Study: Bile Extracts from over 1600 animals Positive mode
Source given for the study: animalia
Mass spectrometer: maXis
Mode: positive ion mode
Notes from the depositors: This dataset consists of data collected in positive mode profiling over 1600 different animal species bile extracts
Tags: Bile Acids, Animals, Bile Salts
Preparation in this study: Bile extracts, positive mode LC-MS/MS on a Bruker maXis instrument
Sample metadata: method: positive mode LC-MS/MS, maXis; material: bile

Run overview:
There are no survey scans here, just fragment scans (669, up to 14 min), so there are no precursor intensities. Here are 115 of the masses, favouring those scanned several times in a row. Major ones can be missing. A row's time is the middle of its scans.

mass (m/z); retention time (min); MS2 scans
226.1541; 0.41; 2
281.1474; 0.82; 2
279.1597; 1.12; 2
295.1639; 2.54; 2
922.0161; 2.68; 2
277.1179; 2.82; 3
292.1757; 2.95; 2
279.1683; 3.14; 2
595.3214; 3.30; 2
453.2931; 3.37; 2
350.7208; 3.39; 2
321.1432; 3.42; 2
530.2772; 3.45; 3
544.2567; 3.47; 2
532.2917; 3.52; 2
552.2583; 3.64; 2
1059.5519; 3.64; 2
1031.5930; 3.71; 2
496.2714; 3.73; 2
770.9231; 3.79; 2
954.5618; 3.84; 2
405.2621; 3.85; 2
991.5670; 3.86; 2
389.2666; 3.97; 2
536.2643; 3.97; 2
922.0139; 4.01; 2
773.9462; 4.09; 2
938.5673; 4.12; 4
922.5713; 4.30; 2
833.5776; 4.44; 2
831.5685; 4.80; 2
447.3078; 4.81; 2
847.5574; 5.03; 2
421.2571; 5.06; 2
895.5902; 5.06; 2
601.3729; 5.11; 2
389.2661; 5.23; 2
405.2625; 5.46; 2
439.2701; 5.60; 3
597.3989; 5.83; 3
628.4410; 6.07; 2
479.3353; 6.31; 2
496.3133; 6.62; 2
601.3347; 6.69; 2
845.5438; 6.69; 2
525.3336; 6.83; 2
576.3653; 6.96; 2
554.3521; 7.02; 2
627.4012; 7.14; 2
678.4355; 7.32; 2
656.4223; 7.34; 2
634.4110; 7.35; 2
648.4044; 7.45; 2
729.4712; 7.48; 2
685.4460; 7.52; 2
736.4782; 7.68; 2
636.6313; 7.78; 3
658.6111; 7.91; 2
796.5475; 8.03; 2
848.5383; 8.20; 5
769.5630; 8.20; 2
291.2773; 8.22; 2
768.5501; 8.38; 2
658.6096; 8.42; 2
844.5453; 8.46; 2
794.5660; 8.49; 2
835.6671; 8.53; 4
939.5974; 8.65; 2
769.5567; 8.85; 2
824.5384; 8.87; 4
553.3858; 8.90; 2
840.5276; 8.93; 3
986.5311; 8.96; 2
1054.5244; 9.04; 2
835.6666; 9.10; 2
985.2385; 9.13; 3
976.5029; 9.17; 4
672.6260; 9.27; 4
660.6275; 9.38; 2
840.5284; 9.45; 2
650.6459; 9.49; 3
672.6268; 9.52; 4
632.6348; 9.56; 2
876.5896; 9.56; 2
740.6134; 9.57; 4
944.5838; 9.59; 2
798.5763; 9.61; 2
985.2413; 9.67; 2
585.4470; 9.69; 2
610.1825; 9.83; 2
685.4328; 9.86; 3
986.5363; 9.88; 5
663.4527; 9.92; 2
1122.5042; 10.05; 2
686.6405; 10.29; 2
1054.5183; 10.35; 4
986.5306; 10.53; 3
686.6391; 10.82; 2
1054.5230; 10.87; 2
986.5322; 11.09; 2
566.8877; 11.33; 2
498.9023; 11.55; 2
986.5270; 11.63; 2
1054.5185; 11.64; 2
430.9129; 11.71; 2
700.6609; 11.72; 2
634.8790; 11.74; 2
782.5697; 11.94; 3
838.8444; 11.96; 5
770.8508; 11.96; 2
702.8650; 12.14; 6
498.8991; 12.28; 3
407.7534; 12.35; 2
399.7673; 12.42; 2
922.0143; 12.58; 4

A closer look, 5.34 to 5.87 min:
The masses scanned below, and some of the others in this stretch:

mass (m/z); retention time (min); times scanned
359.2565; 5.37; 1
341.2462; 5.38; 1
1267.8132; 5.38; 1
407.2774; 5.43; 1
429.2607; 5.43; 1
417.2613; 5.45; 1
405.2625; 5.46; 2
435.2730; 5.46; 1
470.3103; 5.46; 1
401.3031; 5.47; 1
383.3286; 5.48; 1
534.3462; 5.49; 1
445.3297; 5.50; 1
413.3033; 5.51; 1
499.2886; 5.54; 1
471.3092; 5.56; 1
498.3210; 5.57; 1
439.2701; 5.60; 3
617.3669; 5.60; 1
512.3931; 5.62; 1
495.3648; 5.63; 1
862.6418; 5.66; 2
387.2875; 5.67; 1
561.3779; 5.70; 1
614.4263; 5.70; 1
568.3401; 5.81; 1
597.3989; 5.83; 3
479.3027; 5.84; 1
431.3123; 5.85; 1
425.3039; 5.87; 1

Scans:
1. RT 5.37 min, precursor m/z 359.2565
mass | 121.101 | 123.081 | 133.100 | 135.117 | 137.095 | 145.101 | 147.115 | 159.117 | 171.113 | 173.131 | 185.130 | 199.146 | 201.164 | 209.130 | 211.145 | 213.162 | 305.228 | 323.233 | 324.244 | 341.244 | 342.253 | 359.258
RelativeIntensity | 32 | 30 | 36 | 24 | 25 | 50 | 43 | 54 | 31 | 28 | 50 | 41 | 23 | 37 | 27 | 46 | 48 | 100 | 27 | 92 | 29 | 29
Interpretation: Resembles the [M+H-H2O]+ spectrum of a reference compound (CC(CCC(=O)O)C1CCC2C3C(=O)CC4CC(=O)CCC4(C)C3CCC12C, m/z 371.2581); the precursor differs by -C. That gives C23H35O3+. The formula is firmer than the structure.
Fragment ions: 121.101 = C9H13+; 123.081 = C8H11O+; 133.100 = C10H13+; 135.117 = C10H15+; 145.101 = C11H13+; 147.115 = C11H15+; 159.117 = C12H15+; 173.131 = C13H17+ (C10H18O3 lost); 185.130 = C14H17+ (C9H18O3 lost); 199.146 = C15H19+ (C8H16O3 lost); 201.164 = C15H21+ (C8H14O3 lost); 213.162 = C16H21+ (C7H14O3 lost); 305.228 = C23H29+ (3 H2O lost); 323.233 = C23H31O+ (2 H2O lost); 341.244 = C23H33O2+ (H2O lost); 359.258 = precursor

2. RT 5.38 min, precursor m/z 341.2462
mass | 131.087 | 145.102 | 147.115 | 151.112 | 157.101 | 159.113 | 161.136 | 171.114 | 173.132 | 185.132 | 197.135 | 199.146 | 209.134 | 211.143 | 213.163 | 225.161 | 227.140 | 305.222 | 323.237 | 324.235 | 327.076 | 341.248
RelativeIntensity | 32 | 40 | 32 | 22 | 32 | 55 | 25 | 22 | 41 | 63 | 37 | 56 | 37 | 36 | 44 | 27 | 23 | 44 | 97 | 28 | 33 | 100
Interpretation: The ion is C23H33O2+.
Fragment ions: 131.087 = C10H11+; 145.102 = C11H13+ (C12H20O2 lost); 151.112 = C10H15O+ (C13H18O lost); 157.101 = C12H13+ (C11H20O2 lost); 173.132 = C13H17+ (C10H16O2 lost); 185.132 = C14H17+ (C9H16O2 lost); 199.146 = C15H19+ (C8H14O2 lost); 209.134 = C16H17+ (C7H16O2 lost); 213.163 = C16H21+ (C7H12O2 lost); 225.161 = C17H21+ (C6H12O2 lost); 227.140 = C16H19O+ (C7H14O lost); 305.222 = C23H29+ (2 H2O lost); 323.237 = C23H31O+ (H2O lost); 341.248 = precursor

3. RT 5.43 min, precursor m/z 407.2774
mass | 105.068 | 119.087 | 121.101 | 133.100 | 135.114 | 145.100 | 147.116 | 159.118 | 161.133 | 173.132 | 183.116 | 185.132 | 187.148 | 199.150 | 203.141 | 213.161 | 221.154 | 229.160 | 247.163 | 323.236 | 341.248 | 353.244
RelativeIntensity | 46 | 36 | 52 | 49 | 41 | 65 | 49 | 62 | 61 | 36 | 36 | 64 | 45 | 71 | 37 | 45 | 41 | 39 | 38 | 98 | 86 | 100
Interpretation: Level 3: related to the [M+H]+ ion of 3a,7k-chenodeoxy-cholic-acid, CC(CCC(=O)O)C1CCC2C3C(=O)CC4CC(O)CCC4(C)C3CCC12C, with +O (+15.9949 Da). Likely C24H38O5, observed as [M+H]+. Treat the relationship as a lead only.
Fragment ions: 105.068 = C8H9+; 121.101 = C9H13+; 133.100 = C10H13+; 145.100 = C11H13+; 147.116 = C11H15+; 159.118 = C12H15+; 161.133 = C12H17+; 173.132 = C13H17+; 185.132 = C14H17+; 187.148 = C14H19+; 199.150 = C15H19+; 203.141 = C14H19O+; 213.161 = C16H21+ (C8H18O5 lost); 229.160 = C16H21O+ (C8H18O4 lost); 353.244 = C24H33O2+ (3 H2O lost)

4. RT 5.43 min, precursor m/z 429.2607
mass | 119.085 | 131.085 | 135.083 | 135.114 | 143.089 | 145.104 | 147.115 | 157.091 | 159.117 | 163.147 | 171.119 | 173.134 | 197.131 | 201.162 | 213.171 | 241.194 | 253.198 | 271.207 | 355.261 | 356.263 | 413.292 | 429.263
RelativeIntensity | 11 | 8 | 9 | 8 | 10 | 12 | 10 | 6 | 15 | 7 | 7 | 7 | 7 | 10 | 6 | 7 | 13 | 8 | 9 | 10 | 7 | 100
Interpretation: Comes out with scan 3, and together they fit one molecule, C24H38O5, as [M+H]+ there and [M+Na]+ here. That would make the ion C24H38NaO5+.
Fragment ions: 119.085 = C9H11+; 159.117 = C12H15+; 173.134 = C13H17+; 271.207 = C19H27O+ (C5H11NaO4 lost); 355.261 = C22H36NaO2+ (C2H2O3 lost); 429.263 = precursor

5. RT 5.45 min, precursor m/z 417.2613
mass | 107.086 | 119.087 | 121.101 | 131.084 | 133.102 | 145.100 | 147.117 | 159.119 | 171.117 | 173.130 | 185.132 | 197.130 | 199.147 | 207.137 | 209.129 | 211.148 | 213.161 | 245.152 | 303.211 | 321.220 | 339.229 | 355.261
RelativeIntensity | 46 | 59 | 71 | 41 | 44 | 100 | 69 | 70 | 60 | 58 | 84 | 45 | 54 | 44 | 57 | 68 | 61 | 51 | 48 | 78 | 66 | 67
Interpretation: Likely formula C25H36O5 ([M+H]+, ion C25H37O5+).
Fragment ions: 107.086 = C8H11+; 119.087 = C9H11+; 121.101 = C9H13+; 131.084 = C10H11+; 133.102 = C10H13+; 145.100 = C11H13+; 147.117 = C11H15+; 171.117 = C13H15+; 173.130 = C13H17+; 185.132 = C14H17+; 197.130 = C15H17+; 199.147 = C15H19+; 207.137 = C13H19O2+; 211.148 = C16H19+; 245.152 = C16H21O2+ (C9H16O3 lost); 303.211 = C23H27+; 321.220 = C23H29O+; 339.229 = C23H31O2+ (C2H6O3 lost); 355.261 = C24H35O2+ (CH2O3 lost)

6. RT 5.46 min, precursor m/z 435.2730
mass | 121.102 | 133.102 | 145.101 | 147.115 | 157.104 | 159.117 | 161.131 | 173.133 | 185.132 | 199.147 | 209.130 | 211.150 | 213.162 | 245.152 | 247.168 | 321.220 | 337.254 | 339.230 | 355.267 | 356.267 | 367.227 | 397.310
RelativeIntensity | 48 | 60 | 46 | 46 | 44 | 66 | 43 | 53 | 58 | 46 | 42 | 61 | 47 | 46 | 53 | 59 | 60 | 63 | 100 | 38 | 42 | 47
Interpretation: Best ion formula, uncertain: C25H39O6+. Another ion of the same compound would help confirm this.
Fragment ions: 121.102 = C9H13+; 133.102 = C10H13+; 145.101 = C11H13+; 147.115 = C11H15+; 159.117 = C12H15+; 161.131 = C12H17+; 173.133 = C13H17+; 185.132 = C14H17+; 199.147 = C15H19+; 209.130 = C16H17+; 211.150 = C16H19+; 213.162 = C16H21+; 245.152 = C16H21O2+ (C9H18O4 lost); 247.168 = C16H23O2+ (C9H16O4 lost); 321.220 = C23H29O+; 339.230 = C23H31O2+; 355.267 = C24H35O2+ (CH4O4 lost); 367.227 = C24H31O3+

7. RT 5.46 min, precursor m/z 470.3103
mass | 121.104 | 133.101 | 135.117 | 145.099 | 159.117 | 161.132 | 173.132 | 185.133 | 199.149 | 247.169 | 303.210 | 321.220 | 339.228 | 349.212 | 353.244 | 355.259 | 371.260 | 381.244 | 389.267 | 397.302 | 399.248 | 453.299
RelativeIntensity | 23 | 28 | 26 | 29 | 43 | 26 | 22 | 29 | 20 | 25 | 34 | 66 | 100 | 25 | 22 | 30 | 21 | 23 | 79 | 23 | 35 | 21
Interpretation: Best ion formula, uncertain: C25H44NO7+.
Fragment ions: 133.101 = C10H13+; 135.117 = C10H15+; 145.099 = C11H13+; 159.117 = C12H15+; 161.132 = C12H17+; 173.132 = C13H17+; 185.133 = C14H17+; 199.149 = C15H19+; 247.169 = C16H23O2+; 321.220 = C23H29O+; 339.228 = C23H31O2+; 353.244 = C24H33O2+; 355.259 = C24H35O2+; 371.260 = C24H35O3+; 381.244 = C25H33O3+; 389.267 = C24H37O4+; 399.248 = C25H35O4+

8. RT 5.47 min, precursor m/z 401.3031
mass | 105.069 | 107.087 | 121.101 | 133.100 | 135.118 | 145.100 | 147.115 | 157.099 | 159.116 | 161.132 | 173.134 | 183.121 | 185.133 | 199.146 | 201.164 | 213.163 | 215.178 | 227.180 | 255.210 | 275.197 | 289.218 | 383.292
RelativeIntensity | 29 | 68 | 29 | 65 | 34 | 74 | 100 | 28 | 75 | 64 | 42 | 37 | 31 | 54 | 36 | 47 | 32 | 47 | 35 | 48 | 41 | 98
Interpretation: Tentatively CCOC(=O)CCC(C)C1CCC2C3C(O)CC4CC(O)CCC4(C)C3CC(O)C12C (C26H44O5, [M+H-2H2O]+). Class: Steroids and steroid derivatives. A better scan would help confirm this.
Chance of each structure for C26H44O5 [M+H-2H2O]+: CCOC(=O)CCC(C)C1CCC2C3C(O)CC4CC(O)CCC4(C)C3CC(O)C12C: 60%; something else: 40%
Fragment ions: 105.069 = C8H9+; 107.087 = C8H11+; 121.101 = C9H13+; 133.100 = C10H13+; 135.118 = C10H15+; 145.100 = C11H13+; 147.115 = C11H15+; 157.099 = C12H13+; 159.116 = C12H15+; 161.132 = C12H17+; 173.134 = C13H17+; 185.133 = C14H17+; 199.146 = C15H19+; 201.164 = C15H21+; 213.163 = C16H21+ (C10H20O3 lost); 215.178 = C16H23+ (C10H18O3 lost); 227.180 = C17H23+ (C9H18O3 lost); 255.210 = C19H27+ (C7H14O3 lost); 275.197 = C18H27O2+ (C8H14O lost); 289.218 = C19H29O2+ (C7H12O lost); 383.292 = C26H39O2+ (H2O lost)

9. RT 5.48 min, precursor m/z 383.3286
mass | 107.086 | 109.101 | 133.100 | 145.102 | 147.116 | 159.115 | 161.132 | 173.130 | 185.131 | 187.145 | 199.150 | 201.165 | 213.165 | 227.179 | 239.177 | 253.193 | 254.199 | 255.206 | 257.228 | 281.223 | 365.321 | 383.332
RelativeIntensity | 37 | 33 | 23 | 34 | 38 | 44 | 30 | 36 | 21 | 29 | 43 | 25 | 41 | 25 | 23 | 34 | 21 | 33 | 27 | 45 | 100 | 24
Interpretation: Likely formula C27H46O3 ([M+H-2H2O]+, ion C27H43O+).
Chance of each structure for C27H46O3 [M+H-2H2O]+: CC(C)=CCCC(C)C1CCC2C3C(O)CC4CC(O)CCC4(C)C3CC(O)C12C: 11%; something else: 89%
Fragment ions: 107.086 = C8H11+; 109.101 = C8H13+; 133.100 = C10H13+; 145.102 = C11H13+; 147.116 = C11H15+; 161.132 = C12H17+; 173.130 = C13H17+; 185.131 = C14H17+ (C13H26O lost); 199.150 = C15H19+ (C12H24O lost); 201.165 = C15H21+ (C12H22O lost); 213.165 = C16H21+ (C11H22O lost); 227.179 = C17H23+ (C10H20O lost); 239.177 = C18H23+ (C9H20O lost); 253.193 = C19H25+ (C8H18O lost); 257.228 = C19H29+ (C8H14O lost); 281.223 = C21H29+ (C6H14O lost); 365.321 = C27H41+ (H2O lost); 383.332 = precursor

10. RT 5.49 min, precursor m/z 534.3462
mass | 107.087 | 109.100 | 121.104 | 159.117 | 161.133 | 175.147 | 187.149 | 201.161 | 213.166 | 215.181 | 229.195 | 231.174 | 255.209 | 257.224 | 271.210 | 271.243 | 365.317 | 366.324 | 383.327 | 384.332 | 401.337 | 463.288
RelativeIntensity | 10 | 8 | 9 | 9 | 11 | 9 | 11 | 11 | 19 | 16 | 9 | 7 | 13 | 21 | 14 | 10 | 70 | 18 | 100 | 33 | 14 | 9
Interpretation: The ion is C27H52NO7S+. Another ion of the same compound would help confirm this.

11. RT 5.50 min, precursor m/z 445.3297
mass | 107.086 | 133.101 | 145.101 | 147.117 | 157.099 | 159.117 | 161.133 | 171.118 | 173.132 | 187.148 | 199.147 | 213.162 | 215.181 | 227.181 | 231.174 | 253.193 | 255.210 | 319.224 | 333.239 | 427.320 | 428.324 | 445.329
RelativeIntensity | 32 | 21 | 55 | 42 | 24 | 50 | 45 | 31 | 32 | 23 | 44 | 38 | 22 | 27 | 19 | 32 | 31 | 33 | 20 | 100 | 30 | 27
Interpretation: The ion is C28H45O4+.
Fragment ions: 107.086 = C8H11+; 133.101 = C10H13+; 145.101 = C11H13+; 147.117 = C11H15+; 159.117 = C12H15+; 161.133 = C12H17+; 171.118 = C13H15+; 173.132 = C13H17+; 187.148 = C14H19+; 199.147 = C15H19+; 213.162 = C16H21+; 215.181 = C16H23+; 227.181 = C17H23+; 231.174 = C16H23O+; 253.193 = C19H25+ (C9H20O4 lost); 255.210 = C19H27+ (C9H18O4 lost); 319.224 = C20H31O3+ (C8H14O lost); 333.239 = C21H33O3+ (C7H12O lost); 427.320 = C28H43O3+ (H2O lost); 445.329 = precursor

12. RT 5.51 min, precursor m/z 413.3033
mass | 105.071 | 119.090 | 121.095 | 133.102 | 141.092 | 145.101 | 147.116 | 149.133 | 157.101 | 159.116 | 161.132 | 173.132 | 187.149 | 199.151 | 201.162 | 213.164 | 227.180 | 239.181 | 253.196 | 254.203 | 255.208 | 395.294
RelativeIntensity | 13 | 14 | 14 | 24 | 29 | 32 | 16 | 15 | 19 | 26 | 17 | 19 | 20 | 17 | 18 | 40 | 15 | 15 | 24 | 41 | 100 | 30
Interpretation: The ion is C27H41O3+.
Fragment ions: 105.071 = C8H9+; 133.102 = C10H13+; 141.092 = C8H13O2+; 145.101 = C11H13+; 147.116 = C11H15+; 149.133 = C11H17+; 157.101 = C12H13+; 159.116 = C12H15+; 161.132 = C12H17+; 173.132 = C13H17+; 187.149 = C14H19+; 201.162 = C15H21+; 213.164 = C16H21+; 227.180 = C17H23+ (C10H18O3 lost); 239.181 = C18H23+ (C9H18O3 lost); 253.196 = C19H25+ (C8H16O3 lost); 255.208 = C19H27+ (C8H14O3 lost); 395.294 = C27H39O2+ (H2O lost)

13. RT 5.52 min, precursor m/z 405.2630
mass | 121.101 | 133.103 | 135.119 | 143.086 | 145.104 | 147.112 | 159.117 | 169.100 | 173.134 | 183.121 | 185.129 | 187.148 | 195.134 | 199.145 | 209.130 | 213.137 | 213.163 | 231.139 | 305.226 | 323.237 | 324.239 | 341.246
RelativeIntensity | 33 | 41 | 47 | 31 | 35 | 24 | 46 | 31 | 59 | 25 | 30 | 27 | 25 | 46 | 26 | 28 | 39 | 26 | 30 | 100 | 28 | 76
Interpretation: The ion is C24H37O5+.
Chance of each structure for C24H36O5 [M+H]+: lovastatin, CCC(C)C(=O)OC1CC(C)C=C2C=CC(C)C(CCC3CC(O)CC(=O)O3)C21: 26%; something else: 74%
Fragment ions: 121.101 = C9H13+; 133.103 = C10H13+; 143.086 = C11H11+; 159.117 = C12H15+; 169.100 = C13H13+; 173.134 = C13H17+; 187.148 = C14H19+; 209.130 = C16H17+; 213.163 = C16H21+ (C8H16O5 lost); 231.139 = C15H19O2+ (C9H18O3 lost); 305.226 = C23H29+; 323.237 = C23H31O+; 341.246 = C23H33O2+ (CH2O2 + H2O lost)

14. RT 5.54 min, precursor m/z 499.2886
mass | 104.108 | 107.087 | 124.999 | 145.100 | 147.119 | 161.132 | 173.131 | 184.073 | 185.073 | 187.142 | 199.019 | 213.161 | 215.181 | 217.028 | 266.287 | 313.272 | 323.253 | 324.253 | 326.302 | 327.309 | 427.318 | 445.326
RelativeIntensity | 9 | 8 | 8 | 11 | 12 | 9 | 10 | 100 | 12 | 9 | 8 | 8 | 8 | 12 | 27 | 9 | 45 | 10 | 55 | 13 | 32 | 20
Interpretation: By mass alone: 107.087 C8H11+, 104.108 C5H14NO+. Formula: undetermined. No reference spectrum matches.

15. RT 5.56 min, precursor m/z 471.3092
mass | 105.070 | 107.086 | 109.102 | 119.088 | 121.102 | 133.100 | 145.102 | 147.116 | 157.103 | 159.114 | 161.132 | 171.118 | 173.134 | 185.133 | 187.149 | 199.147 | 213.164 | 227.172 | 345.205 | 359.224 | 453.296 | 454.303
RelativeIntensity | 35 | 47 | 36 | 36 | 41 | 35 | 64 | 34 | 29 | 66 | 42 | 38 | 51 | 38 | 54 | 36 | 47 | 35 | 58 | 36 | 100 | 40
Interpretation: Best ion formula, uncertain: C29H43O5+.
Fragment ions: 105.070 = C8H9+; 107.086 = C8H11+; 109.102 = C8H13+; 121.102 = C9H13+; 133.100 = C10H13+; 145.102 = C11H13+; 147.116 = C11H15+; 161.132 = C12H17+; 171.118 = C13H15+; 173.134 = C13H17+; 185.133 = C14H17+; 187.149 = C14H19+; 199.147 = C15H19+; 213.164 = C16H21+; 345.205 = C21H29O4+ (C8H14O lost); 359.224 = C22H31O4+ (C7H12O lost); 453.296 = C29H41O4+ (H2O lost)

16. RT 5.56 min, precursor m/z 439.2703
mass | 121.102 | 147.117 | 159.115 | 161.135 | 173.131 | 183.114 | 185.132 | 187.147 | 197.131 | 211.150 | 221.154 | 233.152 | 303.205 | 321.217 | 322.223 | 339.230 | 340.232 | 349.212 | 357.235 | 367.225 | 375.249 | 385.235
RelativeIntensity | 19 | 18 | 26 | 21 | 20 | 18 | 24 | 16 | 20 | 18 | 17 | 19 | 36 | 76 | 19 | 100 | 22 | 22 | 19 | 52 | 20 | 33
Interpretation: Best ion formula, uncertain: C24H39O7+.
Fragment ions: 121.102 = C9H13+; 147.117 = C11H15+; 159.115 = C12H15+; 173.131 = C13H17+; 185.132 = C14H17+; 187.147 = C14H19+; 197.131 = C15H17+; 211.150 = C16H19+; 221.154 = C14H21O2+; 233.152 = C15H21O2+; 321.217 = C23H29O+; 339.230 = C23H31O2+; 349.212 = C24H29O2+; 367.225 = C24H31O3+; 375.249 = C23H35O4+ (CH2O2 + H2O lost); 385.235 = C24H33O4+ (3 H2O lost)

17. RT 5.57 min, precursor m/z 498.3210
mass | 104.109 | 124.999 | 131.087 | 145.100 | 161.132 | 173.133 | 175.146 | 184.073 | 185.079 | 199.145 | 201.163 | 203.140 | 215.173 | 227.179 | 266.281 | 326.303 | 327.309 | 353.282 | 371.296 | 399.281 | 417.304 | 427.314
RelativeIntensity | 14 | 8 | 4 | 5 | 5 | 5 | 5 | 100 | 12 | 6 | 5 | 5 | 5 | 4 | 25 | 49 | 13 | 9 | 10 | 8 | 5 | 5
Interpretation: Likely formula C23H48NO8P ([M+H]+, ion C23H49NO8P+). A better scan would help confirm this.
Fragment ions: 104.109 = C5H14NO+; 124.999 = C2H6O4P+; 131.087 = C10H11+; 145.100 = C11H13+; 161.132 = C12H17+; 173.133 = C13H17+; 175.146 = C13H19+; 184.073 = C5H15NO4P+; 201.163 = C15H21+; 227.179 = C17H23+; 266.281 = C18H36N+; 326.303 = C20H40NO2+ (C3H9O6P lost); 353.282 = C18H42O4P+ (C5H7NO4 lost); 427.314 = C21H48O6P+ (C2HNO2 lost)

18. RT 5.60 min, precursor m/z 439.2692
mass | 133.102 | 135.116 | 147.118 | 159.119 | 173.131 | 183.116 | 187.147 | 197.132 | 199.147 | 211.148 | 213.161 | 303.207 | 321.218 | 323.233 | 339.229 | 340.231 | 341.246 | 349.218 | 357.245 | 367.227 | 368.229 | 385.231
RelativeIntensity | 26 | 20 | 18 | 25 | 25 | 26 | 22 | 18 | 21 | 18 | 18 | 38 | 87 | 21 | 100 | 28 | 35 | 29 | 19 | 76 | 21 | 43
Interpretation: Best ion formula, uncertain: C24H39O7+. Class: Steroids and steroid derivatives.
Fragment ions: 133.102 = C10H13+; 135.116 = C10H15+; 147.118 = C11H15+; 173.131 = C13H17+; 183.116 = C14H15+; 187.147 = C14H19+; 197.132 = C15H17+; 199.147 = C15H19+; 211.148 = C16H19+; 303.207 = C23H27+; 321.218 = C23H29O+; 323.233 = C23H31O+; 339.229 = C23H31O2+; 341.246 = C23H33O2+; 357.245 = C23H33O3+; 367.227 = C24H31O3+

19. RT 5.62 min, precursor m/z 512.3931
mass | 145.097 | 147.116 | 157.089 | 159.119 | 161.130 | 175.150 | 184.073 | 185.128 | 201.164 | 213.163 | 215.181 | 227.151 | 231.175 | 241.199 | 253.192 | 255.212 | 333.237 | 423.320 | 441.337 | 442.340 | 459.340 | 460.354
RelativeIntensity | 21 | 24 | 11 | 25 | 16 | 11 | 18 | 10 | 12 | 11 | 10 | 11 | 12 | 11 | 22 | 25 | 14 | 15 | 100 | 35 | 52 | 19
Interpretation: Best ion formula, uncertain: C29H54NO6+.
Chance of each structure for C29H50O6 [M+NH4]+: CC(CCC(C)(O)C(C)CC(=O)O)C1CCC2C3C(O)CC4CC(O)CCC4(C)C3CC(O)C12C: 8%; CCCOCCOC(=O)CCC(C)C1CCC2C3C(O)CC4CC(O)CCC4(C)C3CC(O)C12C: 3%; something else: 89%
Fragment ions: 147.116 = C11H15+; 175.150 = C13H19+; 201.164 = C15H21+; 213.163 = C16H21+; 215.181 = C16H23+; 231.175 = C16H23O+; 253.192 = C19H25+; 255.212 = C19H27+; 423.320 = C29H43O2+; 441.337 = C29H45O3+

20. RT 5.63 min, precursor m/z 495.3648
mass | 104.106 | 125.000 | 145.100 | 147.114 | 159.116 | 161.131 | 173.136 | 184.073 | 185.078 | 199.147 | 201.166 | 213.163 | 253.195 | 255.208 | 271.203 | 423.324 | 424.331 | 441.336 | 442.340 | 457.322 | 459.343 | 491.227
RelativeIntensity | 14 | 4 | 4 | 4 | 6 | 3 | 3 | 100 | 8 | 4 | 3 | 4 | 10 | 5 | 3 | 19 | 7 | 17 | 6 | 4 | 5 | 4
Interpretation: Precursor loses 3 H2O to 441.336. By mass alone: 104.106 C5H14NO+. Formula: undetermined. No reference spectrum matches.

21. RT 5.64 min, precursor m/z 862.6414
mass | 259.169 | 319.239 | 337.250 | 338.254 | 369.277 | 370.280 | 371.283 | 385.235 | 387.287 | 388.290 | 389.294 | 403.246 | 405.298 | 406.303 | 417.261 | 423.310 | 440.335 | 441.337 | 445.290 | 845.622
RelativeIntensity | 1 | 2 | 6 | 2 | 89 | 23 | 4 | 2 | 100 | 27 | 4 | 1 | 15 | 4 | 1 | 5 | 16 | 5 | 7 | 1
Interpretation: Best ion formula, uncertain: C50H88NO10+. Another ion of the same compound would help confirm this.
Fragment ions: 337.250 = C24H33O+; 369.277 = C25H37O2+; 387.287 = C25H39O3+; 405.298 = C25H41O4+; 423.310 = C25H43O5+

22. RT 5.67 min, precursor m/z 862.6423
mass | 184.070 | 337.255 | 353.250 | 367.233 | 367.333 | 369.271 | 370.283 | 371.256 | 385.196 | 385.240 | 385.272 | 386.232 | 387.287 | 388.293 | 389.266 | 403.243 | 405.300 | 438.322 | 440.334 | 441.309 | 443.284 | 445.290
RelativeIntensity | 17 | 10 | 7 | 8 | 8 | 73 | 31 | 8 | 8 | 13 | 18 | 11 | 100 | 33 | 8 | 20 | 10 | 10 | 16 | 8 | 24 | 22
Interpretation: Best ion formula, uncertain: C50H88NO10+. Another ion of the same compound would help confirm this.
Fragment ions: 367.233 = C17H35O8+; 367.333 = C27H43+; 371.256 = C24H35O3+; 385.272 = C25H37O3+; 386.232 = C23H32NO4+; 387.287 = C25H39O3+; 389.266 = C24H37O4+; 405.300 = C25H41O4+; 438.322 = C25H44NO5+; 443.284 = C20H43O10+

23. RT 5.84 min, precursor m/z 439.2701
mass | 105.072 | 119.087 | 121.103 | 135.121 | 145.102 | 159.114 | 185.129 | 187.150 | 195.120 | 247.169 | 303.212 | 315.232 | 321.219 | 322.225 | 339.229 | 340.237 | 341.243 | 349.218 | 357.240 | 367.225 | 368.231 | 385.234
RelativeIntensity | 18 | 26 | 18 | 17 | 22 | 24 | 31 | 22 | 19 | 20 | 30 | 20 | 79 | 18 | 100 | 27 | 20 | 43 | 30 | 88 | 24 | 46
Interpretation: Best ion formula, uncertain: C24H39O7+.
Fragment ions: 121.103 = C9H13+; 145.102 = C11H13+; 195.120 = C8H19O5+; 247.169 = C16H23O2+ (C8H16O5 lost); 303.212 = C23H27+; 315.232 = C21H31O2+ (C3H8O5 lost); 321.219 = C23H29O+; 339.229 = C23H31O2+; 341.243 = C23H33O2+; 357.240 = C23H33O3+; 367.225 = C24H31O3+; 385.234 = C24H33O4+ (3 H2O lost)

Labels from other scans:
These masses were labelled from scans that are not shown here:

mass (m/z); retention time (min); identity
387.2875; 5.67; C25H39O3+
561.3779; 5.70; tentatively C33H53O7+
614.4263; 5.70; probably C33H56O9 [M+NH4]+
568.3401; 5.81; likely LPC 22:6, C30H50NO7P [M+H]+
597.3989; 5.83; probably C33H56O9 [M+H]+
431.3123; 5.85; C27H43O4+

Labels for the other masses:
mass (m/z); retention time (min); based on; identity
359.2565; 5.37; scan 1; C23H35O3+
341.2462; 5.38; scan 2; C23H33O2+
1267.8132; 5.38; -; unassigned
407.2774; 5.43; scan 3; probably C24H38O5 [M+H]+
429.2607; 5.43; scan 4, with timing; probably [M+Na]+ of the molecule that gives 407.2774 (C24H38O5)
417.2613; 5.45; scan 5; probably C25H36O5 [M+H]+
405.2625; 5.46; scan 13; C24H37O5+
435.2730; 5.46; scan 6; tentatively C25H39O6+
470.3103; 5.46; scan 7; tentatively C25H44NO7+
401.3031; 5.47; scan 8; tentatively CCOC(=O)CCC(C)C1CCC2C3C(O)CC4CC(O)CCC4(C)C3CC(O)C12C, C26H44O5 [M+H-2H2O]+
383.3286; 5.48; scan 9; probably C27H46O3 [M+H-2H2O]+
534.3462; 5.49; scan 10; probably C27H52NO7S+
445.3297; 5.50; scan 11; C28H45O4+
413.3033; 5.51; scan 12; C27H41O3+
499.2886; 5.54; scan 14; unassigned
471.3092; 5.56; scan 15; tentatively C29H43O5+
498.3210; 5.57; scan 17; probably C23H48NO8P [M+H]+
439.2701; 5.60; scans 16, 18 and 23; tentatively C24H39O7+
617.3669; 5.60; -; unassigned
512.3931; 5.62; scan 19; tentatively C29H54NO6+
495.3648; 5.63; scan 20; unassigned
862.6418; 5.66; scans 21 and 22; tentatively C50H88NO10+
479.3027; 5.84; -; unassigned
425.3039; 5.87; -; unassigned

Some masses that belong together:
- At 5.43 min, 2 masses probably come from one molecule, C24H38O5: 407.2774 [M+H]+ and 429.2607 [M+Na]+.